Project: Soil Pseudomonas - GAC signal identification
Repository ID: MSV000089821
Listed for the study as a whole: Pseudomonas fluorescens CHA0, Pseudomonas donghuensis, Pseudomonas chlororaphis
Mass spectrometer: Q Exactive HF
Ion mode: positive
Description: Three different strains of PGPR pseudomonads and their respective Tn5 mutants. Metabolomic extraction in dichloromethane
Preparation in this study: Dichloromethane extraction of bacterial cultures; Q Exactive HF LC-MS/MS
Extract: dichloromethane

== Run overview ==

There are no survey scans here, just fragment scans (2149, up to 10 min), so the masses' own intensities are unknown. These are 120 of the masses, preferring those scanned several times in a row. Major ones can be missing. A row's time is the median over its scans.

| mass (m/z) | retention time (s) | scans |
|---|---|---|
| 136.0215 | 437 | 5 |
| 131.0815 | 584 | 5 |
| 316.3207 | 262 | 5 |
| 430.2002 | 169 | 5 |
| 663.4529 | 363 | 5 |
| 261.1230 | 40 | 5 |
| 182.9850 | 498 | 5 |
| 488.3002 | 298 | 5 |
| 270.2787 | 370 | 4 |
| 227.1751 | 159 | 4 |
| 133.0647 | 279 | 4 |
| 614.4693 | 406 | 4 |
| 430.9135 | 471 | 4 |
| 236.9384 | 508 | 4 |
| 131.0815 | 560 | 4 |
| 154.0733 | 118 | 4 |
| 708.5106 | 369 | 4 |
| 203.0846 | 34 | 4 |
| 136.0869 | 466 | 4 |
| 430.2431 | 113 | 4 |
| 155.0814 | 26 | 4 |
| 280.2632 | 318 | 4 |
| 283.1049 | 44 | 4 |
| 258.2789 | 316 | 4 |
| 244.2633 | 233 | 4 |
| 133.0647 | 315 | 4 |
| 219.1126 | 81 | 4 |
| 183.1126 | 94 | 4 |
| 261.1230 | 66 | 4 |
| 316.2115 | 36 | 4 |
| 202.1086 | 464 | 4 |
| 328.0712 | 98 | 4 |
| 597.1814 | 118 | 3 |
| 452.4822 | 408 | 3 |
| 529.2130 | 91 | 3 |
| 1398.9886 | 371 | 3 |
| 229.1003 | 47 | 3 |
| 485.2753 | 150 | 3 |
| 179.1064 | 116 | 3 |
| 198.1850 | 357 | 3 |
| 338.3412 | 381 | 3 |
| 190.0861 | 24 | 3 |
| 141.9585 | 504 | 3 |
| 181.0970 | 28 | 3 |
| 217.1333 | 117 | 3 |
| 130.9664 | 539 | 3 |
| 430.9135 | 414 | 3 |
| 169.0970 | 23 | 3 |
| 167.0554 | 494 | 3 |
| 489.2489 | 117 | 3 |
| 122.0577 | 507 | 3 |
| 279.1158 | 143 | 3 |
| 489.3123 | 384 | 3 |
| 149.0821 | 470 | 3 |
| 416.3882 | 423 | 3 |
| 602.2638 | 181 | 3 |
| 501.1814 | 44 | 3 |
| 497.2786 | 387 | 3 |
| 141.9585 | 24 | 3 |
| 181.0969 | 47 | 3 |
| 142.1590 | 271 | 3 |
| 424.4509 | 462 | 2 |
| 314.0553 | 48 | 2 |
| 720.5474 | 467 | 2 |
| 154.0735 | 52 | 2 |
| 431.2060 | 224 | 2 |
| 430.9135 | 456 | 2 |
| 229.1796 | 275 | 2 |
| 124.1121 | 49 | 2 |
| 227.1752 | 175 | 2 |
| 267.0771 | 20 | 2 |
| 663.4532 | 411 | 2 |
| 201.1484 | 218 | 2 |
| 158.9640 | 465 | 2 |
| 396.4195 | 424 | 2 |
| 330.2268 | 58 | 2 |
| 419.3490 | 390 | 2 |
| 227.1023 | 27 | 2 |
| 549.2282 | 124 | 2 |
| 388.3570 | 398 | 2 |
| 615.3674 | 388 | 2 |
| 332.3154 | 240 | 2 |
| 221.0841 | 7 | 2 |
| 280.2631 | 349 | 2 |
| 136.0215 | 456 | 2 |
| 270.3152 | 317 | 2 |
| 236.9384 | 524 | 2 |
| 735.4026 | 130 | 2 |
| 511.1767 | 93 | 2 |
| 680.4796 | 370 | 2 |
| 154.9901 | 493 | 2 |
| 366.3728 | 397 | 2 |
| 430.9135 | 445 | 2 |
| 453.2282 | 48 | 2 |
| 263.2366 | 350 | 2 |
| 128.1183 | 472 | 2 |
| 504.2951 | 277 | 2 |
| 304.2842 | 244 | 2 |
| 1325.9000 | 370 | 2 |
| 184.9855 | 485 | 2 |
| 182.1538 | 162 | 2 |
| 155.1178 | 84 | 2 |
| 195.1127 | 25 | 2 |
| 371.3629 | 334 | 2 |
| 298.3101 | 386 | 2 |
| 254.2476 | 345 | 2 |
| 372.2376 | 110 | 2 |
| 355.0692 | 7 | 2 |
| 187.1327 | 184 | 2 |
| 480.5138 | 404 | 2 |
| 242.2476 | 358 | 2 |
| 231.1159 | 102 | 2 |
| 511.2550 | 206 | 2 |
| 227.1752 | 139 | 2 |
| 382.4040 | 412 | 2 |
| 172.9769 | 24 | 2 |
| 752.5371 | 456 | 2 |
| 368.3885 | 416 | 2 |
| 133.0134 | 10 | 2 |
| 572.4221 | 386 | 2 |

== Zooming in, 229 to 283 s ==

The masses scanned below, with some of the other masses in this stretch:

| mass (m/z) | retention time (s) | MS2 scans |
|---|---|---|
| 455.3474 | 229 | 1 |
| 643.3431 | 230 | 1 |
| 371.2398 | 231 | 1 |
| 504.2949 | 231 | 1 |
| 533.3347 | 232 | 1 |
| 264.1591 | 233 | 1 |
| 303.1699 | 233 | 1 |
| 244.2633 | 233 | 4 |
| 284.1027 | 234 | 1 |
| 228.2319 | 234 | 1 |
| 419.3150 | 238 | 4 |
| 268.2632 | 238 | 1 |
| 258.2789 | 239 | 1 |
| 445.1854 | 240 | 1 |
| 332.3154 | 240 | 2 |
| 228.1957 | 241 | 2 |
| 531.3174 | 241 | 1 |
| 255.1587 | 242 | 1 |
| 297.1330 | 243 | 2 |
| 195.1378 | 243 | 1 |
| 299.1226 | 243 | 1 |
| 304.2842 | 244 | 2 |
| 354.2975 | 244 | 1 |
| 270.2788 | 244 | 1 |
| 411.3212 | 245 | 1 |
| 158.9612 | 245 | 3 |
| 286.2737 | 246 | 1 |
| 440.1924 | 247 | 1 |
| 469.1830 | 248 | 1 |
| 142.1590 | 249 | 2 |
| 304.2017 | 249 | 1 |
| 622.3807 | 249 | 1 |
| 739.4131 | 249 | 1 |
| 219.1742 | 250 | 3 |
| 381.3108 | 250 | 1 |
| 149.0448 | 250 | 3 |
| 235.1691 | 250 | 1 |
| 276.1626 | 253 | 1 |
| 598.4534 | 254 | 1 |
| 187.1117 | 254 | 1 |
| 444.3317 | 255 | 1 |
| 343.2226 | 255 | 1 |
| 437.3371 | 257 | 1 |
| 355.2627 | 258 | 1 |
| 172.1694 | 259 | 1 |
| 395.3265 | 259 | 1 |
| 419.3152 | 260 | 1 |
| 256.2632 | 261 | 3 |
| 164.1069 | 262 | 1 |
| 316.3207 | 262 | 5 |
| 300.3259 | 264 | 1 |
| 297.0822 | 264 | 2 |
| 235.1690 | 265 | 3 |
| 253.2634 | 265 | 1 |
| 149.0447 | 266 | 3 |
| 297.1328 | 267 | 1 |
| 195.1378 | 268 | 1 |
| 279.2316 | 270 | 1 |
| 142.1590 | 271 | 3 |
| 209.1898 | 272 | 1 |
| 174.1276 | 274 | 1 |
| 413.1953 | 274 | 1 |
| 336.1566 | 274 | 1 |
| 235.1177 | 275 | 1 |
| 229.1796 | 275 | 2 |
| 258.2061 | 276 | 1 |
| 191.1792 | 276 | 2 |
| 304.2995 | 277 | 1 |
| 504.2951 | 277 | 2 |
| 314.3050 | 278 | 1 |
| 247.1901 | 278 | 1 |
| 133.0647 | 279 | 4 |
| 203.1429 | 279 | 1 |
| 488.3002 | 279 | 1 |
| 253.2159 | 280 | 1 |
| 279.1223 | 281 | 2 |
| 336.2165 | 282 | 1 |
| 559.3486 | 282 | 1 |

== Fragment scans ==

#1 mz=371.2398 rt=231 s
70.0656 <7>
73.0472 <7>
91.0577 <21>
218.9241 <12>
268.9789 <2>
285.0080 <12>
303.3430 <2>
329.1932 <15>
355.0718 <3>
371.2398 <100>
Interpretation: Reads as calcium adduct ion (CaC18H39N2OS+).

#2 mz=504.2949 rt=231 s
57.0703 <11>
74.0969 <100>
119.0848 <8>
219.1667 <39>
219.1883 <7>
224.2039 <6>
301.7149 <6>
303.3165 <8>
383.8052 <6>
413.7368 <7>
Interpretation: Low-mass fragments fit 74.0969 C4H12N+, 57.0703 C4H9+. No formula scored well. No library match.

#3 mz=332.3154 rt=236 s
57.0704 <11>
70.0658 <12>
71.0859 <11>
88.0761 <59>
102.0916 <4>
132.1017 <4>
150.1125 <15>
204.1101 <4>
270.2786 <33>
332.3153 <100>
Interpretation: Ion C19H42NO3+, likely [M+H]+ of C19H41NO3; structure open. Class: Organonitrogen compounds.
Annotated peaks: 332.3153 = precursor | 270.2786 = C17H36NO+ (loss of C2H6O2) | 150.1125 = C6H16NO3+ (loss of C13H26) | 132.1017 = C6H14NO2+ | 102.0916 = C5H12NO+ | 88.0761 = C4H10NO+ | 71.0859 = C5H11+ | 70.0658 = C4H8N+ | 57.0704 = C4H9+
Candidates for C19H41NO3 [M+H]+, with the chance of each: CCCCCCCCCCCCCN(CCO)CCOCCO (in silico) (0.20) | something else (0.80)

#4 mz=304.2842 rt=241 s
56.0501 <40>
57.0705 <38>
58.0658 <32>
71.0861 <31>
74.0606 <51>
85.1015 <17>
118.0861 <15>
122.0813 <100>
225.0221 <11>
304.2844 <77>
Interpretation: [M+H]+ of C17H37NO3; a weak lead is N,N-bis(2-hydroxyethyl)tridecan-1-amine oxide, CCCCCCCCCCCCC[N+]([O-])(CCO)CCO or something close to it.
Annotated peaks: 304.2844 = precursor | 122.0813 = C4H12NO3+ (loss of C13H26) | 118.0861 = C5H12NO2+ (loss of C12H26O) | 85.1015 = C6H13+ | 74.0606 = C3H8NO+ | 71.0861 = C5H11+ | 58.0658 = C3H8N+ | 57.0705 = C4H9+ | 56.0501 = C3H6N+

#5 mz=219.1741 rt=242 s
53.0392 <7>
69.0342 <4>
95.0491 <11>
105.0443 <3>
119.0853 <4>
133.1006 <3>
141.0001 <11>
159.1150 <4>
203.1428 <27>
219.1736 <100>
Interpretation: Ion C15H23O+, likely [M+H]+ of C15H22O; structure open.
Annotated peaks: 219.1736 = precursor | 203.1428 = C14H19O+ (loss of CH4) | 133.1006 = C10H13+ (loss of C5H10O) | 119.0853 = C9H11+ (loss of C6H12O) | 95.0491 = C6H7O+ (loss of C9H16) | 69.0342 = C4H5O+ (loss of C11H18) | 53.0392 = C4H5+ (loss of C11H18O)

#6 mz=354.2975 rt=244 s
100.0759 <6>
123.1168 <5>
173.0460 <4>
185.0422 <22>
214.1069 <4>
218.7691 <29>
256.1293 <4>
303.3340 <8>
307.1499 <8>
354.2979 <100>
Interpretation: Comes out with scan 3, and the two masses fit one molecule, C19H41NO3, as [M+H]+ there and [M+Na]+ here. So this ion is probably C19H41NNaO3+.

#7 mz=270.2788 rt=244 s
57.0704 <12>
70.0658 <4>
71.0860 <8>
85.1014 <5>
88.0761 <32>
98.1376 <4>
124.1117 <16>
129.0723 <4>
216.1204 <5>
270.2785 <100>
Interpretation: [M+H]+ of C17H35NO; a weak lead is 4-tridecylmorpholine, CCCCCCCCCCCCCN1CCOCC1 or something close to it.
Annotated peaks: 270.2785 = precursor | 124.1117 = C8H14N+ | 88.0761 = C4H10NO+ (loss of C13H26) | 85.1014 = C6H13+ (loss of C11H23NO) | 71.0860 = C5H11+ (loss of C12H25NO) | 70.0658 = C4H8N+ | 57.0704 = C4H9+

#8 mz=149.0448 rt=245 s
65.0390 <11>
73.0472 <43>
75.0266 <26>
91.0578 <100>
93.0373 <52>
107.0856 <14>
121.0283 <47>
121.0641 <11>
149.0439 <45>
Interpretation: No formula scored well. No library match.

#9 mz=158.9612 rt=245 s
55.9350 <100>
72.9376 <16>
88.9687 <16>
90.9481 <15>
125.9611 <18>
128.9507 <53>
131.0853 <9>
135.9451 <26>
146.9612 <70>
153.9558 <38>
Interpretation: Reads as inorganic or metal-containing ion.

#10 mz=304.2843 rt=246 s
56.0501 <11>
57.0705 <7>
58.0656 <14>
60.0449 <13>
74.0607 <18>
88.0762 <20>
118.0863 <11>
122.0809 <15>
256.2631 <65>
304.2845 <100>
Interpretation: [M+H]+ of C17H37NO3; a weak lead is N,N-bis(2-hydroxyethyl)tridecan-1-amine oxide, CCCCCCCCCCCCC[N+]([O-])(CCO)CCO or something close to it. Class: Organonitrogen compounds.
Annotated peaks: 304.2845 = precursor | 256.2631 = C16H34NO+ (loss of CH4O2) | 122.0809 = C4H12NO3+ (loss of C13H26) | 118.0863 = C5H12NO2+ (loss of C12H26O) | 88.0762 = C4H10NO+ | 74.0607 = C3H8NO+ | 60.0449 = C2H6NO+ | 58.0656 = C3H8N+ | 57.0705 = C4H9+ | 56.0501 = C3H6N+

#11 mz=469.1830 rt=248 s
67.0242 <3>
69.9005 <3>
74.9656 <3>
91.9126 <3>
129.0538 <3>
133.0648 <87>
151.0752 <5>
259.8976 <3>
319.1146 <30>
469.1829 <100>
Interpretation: Tentative composition C24H30NaO8+.
Annotated peaks: 469.1829 = precursor | 319.1146 = C15H20NaO6+ (loss of C9H10O2) | 151.0752 = C9H11O2+ | 133.0648 = C9H9O+

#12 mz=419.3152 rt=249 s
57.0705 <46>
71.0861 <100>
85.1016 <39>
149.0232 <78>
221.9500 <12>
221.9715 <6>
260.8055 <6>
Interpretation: Ion C26H43O4+, likely [M+H]+ of C26H42O4; structure open. Class: Benzene and substituted derivatives.
Annotated peaks: 149.0232 = C8H5O3+ | 85.1016 = C6H13+ | 71.0861 = C5H11+ | 57.0705 = C4H9+

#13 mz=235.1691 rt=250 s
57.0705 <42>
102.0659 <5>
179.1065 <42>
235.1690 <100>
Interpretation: [M+H]+ of C15H22O2; best candidate, uncertain: 3,5-Ditert-butyl-4-hydroxybenzaldehyde, CC(C)(C)c1cc(C=O)cc(C(C)(C)C)c1O.
Annotated peaks: 235.1690 = precursor | 179.1065 = C11H15O2+ (loss of C4H8) | 57.0705 = C4H9+ (loss of C11H14O2)
Candidates for C15H22O2 [M+H]+, with the chance of each: 3,5-Ditert-butyl-4-hydroxybenzaldehyde, CC(C)(C)c1cc(C=O)cc(C(C)(C)C)c1O (0.54) | 3,5-Di-tert-butylsalicylaldehyde, CC(C)(C)c1cc(C=O)c(O)c(C(C)(C)C)c1 (0.12) | something else (0.34)

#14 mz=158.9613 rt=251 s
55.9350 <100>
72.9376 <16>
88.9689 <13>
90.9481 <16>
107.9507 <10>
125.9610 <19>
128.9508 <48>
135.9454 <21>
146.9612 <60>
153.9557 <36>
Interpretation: Reads as inorganic or metal-containing ion.

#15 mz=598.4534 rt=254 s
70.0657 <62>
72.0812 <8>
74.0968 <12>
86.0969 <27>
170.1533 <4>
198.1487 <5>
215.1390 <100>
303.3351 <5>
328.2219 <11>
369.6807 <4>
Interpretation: Low-mass fragments fit 86.0969 C5H12N+, 74.0968 C4H12N+, 72.0812 C4H10N+, 70.0657 C4H8N+. Possible markers: 86.0969 (leucine or isoleucine immonium), 70.0657 (proline immonium). No formula scored well. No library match.

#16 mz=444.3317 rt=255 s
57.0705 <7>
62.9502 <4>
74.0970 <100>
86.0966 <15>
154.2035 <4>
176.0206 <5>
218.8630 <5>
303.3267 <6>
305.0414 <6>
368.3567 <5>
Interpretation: Tentative formulas, best first: C24H46NO6+, score 0.61. Under C24H46NO6+: peaks explained: 86.0966 C5H12N+, 74.0970 C4H12N+, 57.0705 C4H9+. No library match.

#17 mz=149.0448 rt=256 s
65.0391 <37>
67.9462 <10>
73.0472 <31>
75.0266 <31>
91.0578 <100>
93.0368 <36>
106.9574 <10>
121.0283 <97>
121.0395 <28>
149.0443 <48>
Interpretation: Low-mass fragments fit 121.0395 C6H5N2O+. No formula scored well. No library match.

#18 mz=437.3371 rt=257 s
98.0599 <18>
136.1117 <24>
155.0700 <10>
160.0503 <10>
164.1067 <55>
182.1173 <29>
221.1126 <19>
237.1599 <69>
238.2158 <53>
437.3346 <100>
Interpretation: Low-mass fragments fit 160.0503 C8H6N3O+, 155.0700 C8H11O3+, 98.0599 C5H8NO+. No formula scored well. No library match.

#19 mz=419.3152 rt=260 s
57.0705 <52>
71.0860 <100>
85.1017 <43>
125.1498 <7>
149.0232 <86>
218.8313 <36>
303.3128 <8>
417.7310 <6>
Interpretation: Ion C26H43O4+, likely [M+H]+ of C26H42O4; structure open. Class: Benzene and substituted derivatives.
Annotated peaks: 149.0232 = C8H5O3+ | 85.1017 = C6H13+ | 71.0860 = C5H11+ | 57.0705 = C4H9+

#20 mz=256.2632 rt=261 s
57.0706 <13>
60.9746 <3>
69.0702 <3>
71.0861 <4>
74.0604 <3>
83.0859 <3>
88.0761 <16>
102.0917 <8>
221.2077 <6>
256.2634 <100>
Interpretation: [M+H]+ of C16H33NO; probably Palmitamide, CCCCCCCCCCCCCCCC(N)=O or a near isomer. Class: Fatty Acyls.
Annotated peaks: 256.2634 = precursor | 102.0917 = C5H12NO+ (loss of C11H22) | 88.0761 = C4H10NO+ (loss of C12H24) | 83.0859 = C6H11+ (loss of C10H23NO) | 74.0604 = C3H8NO+ (loss of C13H26) | 71.0861 = C5H11+ (loss of C11H23NO) | 69.0702 = C5H9+ (loss of C11H25NO) | 57.0706 = C4H9+ (loss of C12H25NO)
Candidates for C16H33NO [M+H]+, with the chance of each: Palmitamide, CCCCCCCCCCCCCCCC(N)=O (0.41) | something else (0.59)

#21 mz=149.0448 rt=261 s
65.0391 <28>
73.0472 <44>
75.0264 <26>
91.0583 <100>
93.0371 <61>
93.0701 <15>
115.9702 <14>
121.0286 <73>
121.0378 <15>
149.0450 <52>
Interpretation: No formula scored well. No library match.

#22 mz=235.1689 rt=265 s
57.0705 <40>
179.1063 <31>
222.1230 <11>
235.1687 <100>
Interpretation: [M+H]+ of C15H22O2; a weak lead is 3,5-Ditert-butyl-4-hydroxybenzaldehyde, CC(C)(C)c1cc(C=O)cc(C(C)(C)C)c1O or something close to it.
Annotated peaks: 235.1687 = precursor | 179.1063 = C11H15O2+ (loss of C4H8) | 57.0705 = C4H9+ (loss of C11H14O2)
Candidates for C15H22O2 [M+H]+, with the chance of each: 3,5-Ditert-butyl-4-hydroxybenzaldehyde, CC(C)(C)c1cc(C=O)cc(C(C)(C)C)c1O (0.48) | 3,5-Di-tert-butylsalicylaldehyde, CC(C)(C)c1cc(C=O)c(O)c(C(C)(C)C)c1 (0.13) | something else (0.39)

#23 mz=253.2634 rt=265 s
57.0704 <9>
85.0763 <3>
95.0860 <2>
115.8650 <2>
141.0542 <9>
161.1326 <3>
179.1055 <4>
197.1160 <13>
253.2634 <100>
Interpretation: Tentative composition C16H33N2+. This ion alone may not settle the call.

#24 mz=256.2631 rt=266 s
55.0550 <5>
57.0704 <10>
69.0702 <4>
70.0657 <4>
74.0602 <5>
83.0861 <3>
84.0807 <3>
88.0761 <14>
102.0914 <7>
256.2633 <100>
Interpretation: [M+H]+ of C16H33NO; probably Palmitamide, CCCCCCCCCCCCCCCC(N)=O or a near isomer.
Annotated peaks: 256.2633 = precursor | 102.0914 = C5H12NO+ (loss of C11H22) | 88.0761 = C4H10NO+ (loss of C12H24) | 84.0807 = C5H10N+ (loss of C11H24O) | 83.0861 = C6H11+ (loss of C10H23NO) | 74.0602 = C3H8NO+ (loss of C13H26) | 70.0657 = C4H8N+ (loss of C12H26O) | 69.0702 = C5H9+ (loss of C11H25NO) | 57.0704 = C4H9+ (loss of C12H25NO) | 55.0550 = C4H7+
Candidates for C16H33NO [M+H]+, with the chance of each: Palmitamide, CCCCCCCCCCCCCCCC(N)=O (0.41) | something else (0.59)

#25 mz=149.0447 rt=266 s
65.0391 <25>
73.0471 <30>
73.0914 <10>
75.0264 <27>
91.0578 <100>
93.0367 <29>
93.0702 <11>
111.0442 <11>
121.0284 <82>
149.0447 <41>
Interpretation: Low-mass fragments fit 111.0442 C6H7O2+. No formula scored well. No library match.

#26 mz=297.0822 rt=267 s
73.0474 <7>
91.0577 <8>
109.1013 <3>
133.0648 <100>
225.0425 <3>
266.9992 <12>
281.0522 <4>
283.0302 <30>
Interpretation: Reads as metal adduct ion.

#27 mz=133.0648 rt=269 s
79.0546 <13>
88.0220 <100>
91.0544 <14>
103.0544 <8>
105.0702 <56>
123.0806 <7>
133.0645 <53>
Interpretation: Ion formula C9H9O+; adduct and structure open.

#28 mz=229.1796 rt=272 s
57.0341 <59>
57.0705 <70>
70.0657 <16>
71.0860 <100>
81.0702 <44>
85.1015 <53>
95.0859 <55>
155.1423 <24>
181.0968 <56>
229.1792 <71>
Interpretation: Low-mass fragments fit 95.0859 C7H11+, 85.1015 C6H13+, 81.0702 C6H9+, 71.0860 C5H11+. No formula scored well. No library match.

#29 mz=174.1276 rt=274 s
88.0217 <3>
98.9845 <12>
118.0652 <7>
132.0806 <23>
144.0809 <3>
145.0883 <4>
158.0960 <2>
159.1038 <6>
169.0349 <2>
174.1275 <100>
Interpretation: [M+H]+ of C12H15N; probably 2,2,4-Trimethyl-1,2-dihydroquinoline, CC1=CC(C)(C)Nc2ccccc21 or a near isomer. Class: Quinolines and derivatives.
Annotated peaks: 174.1275 = precursor | 159.1038 = C11H13N+• | 158.0960 = C11H12N+ (loss of CH4) | 145.0883 = C10H11N+• | 144.0809 = C10H10N+ (loss of C2H6) | 132.0806 = C9H10N+ (loss of C3H6) | 118.0652 = C8H8N+ (loss of C4H8)
Candidates for C12H15N [M+H]+, with the chance of each: 2,2,4-Trimethyl-1,2-dihydroquinoline, CC1=CC(C)(C)Nc2ccccc21 (0.45) | something else (0.55)

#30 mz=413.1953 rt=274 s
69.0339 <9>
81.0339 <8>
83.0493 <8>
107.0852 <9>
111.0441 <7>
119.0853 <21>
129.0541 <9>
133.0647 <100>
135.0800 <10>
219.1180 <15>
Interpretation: Tentative composition C24H29O6+.
Annotated peaks: 219.1180 = C17H15+ (loss of C7H14O6) | 135.0800 = C9H11O+ | 133.0647 = C9H9O+ | 129.0541 = C6H9O3+ | 119.0853 = C9H11+ | 111.0441 = C6H7O2+ | 107.0852 = C8H11+ | 83.0493 = C5H7O+ | 81.0339 = C5H5O+ | 69.0339 = C4H5O+

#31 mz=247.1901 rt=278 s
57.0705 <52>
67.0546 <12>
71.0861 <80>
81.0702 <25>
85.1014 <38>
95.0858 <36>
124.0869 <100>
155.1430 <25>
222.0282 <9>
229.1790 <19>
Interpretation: Ion formula C13H27O4+; adduct and structure open. Class: Glycerolipids.
Annotated peaks: 155.1430 = C10H19O+ (loss of C3H8O3) | 95.0858 = C7H11+ | 85.1014 = C6H13+ (loss of C7H14O4) | 81.0702 = C6H9+ | 71.0861 = C5H11+ (loss of C8H16O4) | 67.0546 = C5H7+ | 57.0705 = C4H9+ (loss of C9H18O4)

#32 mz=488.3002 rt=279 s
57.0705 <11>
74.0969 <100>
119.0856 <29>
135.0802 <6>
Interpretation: Tentative formulas, best first: C28H42NO6+, score 0.89. Under C28H42NO6+: assigned product ions: 135.0802 C9H11O+, 119.0856 C9H11+, 74.0969 C4H12N+, 57.0705 C4H9+. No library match.

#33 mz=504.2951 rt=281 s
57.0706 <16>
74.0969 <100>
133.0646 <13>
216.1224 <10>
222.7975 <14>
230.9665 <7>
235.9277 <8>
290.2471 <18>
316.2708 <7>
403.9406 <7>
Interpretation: Low-mass fragments fit 133.0646 C9H9O+, 74.0969 C4H12N+. No formula scored well. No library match.

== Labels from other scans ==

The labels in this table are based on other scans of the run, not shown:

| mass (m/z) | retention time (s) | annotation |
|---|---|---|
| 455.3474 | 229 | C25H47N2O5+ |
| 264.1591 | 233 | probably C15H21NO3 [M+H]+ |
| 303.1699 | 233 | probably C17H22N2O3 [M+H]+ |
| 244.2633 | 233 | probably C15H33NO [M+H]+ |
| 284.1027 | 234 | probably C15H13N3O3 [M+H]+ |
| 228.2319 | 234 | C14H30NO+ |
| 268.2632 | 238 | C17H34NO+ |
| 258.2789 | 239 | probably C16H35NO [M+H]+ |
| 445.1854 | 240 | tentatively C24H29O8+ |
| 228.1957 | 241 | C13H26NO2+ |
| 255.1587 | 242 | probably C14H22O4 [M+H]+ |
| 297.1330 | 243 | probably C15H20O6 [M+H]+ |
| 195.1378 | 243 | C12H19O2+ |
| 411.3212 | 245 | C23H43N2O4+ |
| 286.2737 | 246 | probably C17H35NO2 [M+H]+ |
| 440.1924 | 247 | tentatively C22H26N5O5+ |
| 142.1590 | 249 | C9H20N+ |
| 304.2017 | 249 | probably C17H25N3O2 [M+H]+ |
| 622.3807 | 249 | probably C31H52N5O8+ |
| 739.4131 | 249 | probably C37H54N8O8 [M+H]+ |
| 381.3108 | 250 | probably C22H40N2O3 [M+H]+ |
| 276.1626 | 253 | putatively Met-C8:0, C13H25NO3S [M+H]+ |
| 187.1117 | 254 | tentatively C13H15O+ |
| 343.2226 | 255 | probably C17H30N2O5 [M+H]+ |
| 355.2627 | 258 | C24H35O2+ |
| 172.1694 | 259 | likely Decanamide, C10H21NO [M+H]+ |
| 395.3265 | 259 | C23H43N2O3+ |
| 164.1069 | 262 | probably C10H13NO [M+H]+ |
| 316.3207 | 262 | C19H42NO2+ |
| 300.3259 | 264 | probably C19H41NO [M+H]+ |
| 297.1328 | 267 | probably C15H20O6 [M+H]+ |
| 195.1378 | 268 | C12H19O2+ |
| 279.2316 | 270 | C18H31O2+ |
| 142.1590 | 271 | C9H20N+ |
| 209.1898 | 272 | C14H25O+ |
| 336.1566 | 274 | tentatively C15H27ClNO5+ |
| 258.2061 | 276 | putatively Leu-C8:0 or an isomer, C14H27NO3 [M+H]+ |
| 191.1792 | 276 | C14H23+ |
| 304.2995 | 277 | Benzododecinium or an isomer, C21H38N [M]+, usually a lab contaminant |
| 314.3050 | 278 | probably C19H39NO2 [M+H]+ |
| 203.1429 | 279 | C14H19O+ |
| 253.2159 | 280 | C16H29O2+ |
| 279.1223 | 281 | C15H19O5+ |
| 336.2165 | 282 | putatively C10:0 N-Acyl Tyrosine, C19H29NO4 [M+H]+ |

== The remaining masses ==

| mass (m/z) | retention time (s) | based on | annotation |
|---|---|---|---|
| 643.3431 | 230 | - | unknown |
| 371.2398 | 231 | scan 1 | probably a calcium adduct ion |
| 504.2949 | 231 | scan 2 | unknown |
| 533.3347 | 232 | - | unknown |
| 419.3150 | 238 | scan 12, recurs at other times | probably C26H42O4 [M+H]+ (perhaps background, or a peak's tail) |
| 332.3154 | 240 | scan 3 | probably C19H41NO3 [M+H]+ |
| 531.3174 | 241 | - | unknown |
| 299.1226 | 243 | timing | probably [M+2Na-H]+ of the molecule that gives 255.1587 (C14H22O4) |
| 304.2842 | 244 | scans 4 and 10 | tentatively N,N-bis(2-hydroxyethyl)tridecan-1-amine oxide or an isomer, C17H37NO3 [M+H]+, usually a lab contaminant |
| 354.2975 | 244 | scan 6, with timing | probably [M+Na]+ of the molecule that gives 332.3154 (C19H41NO3) |
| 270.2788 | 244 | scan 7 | tentatively 4-tridecylmorpholine or an isomer, C17H35NO [M+H]+, usually a lab contaminant |
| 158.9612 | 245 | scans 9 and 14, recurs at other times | probably an inorganic or metal-containing ion (perhaps background, or a peak's tail) |
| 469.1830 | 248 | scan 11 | tentatively C24H30NaO8+ |
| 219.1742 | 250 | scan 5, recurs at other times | probably C15H22O [M+H]+ (perhaps background, or a peak's tail) |
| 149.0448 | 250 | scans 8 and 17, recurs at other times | unknown (perhaps background, or a peak's tail) |
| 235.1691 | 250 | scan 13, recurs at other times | tentatively 3,5-Ditert-butyl-4-hydroxybenzaldehyde, C15H22O2 [M+H]+, usually a lab contaminant (perhaps background, or a peak's tail) |
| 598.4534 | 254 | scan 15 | unknown |
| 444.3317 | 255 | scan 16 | unknown |
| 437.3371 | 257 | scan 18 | unknown |
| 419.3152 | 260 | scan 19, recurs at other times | probably C26H42O4 [M+H]+ (perhaps background, or a peak's tail) |
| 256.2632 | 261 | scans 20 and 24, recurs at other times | likely Palmitamide or an isomer, C16H33NO [M+H]+, usually a lab contaminant (perhaps background, or a peak's tail) |
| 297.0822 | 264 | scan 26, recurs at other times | probably a metal adduct ion (perhaps background, or a peak's tail) |
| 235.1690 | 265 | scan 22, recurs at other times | tentatively 3,5-Ditert-butyl-4-hydroxybenzaldehyde or an isomer, C15H22O2 [M+H]+, usually a lab contaminant (perhaps background, or a peak's tail) |
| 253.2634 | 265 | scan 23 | tentatively C16H33N2+ |
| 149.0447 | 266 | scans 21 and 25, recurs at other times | unknown (perhaps background, or a peak's tail) |
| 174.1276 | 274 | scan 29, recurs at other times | likely 2,2,4-Trimethyl-1,2-dihydroquinoline or an isomer, C12H15N [M+H]+, usually a lab contaminant (perhaps background, or a peak's tail) |
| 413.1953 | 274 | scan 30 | tentatively C24H29O6+ |
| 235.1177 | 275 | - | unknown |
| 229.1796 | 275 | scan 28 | unknown |
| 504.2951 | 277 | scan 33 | unknown |
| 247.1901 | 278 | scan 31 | C13H27O4+ |
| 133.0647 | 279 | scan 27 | probably C9H9O+ |
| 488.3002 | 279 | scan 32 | unknown |
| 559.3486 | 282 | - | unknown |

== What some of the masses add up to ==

- At 240 s, 2 masses probably come from one molecule, C19H41NO3: 332.3154 [M+H]+ and 354.2975 [M+Na]+.
- At 242 s, 2 masses probably come from one molecule, C14H22O4: 255.1587 [M+H]+ and 299.1226 [M+2Na-H]+.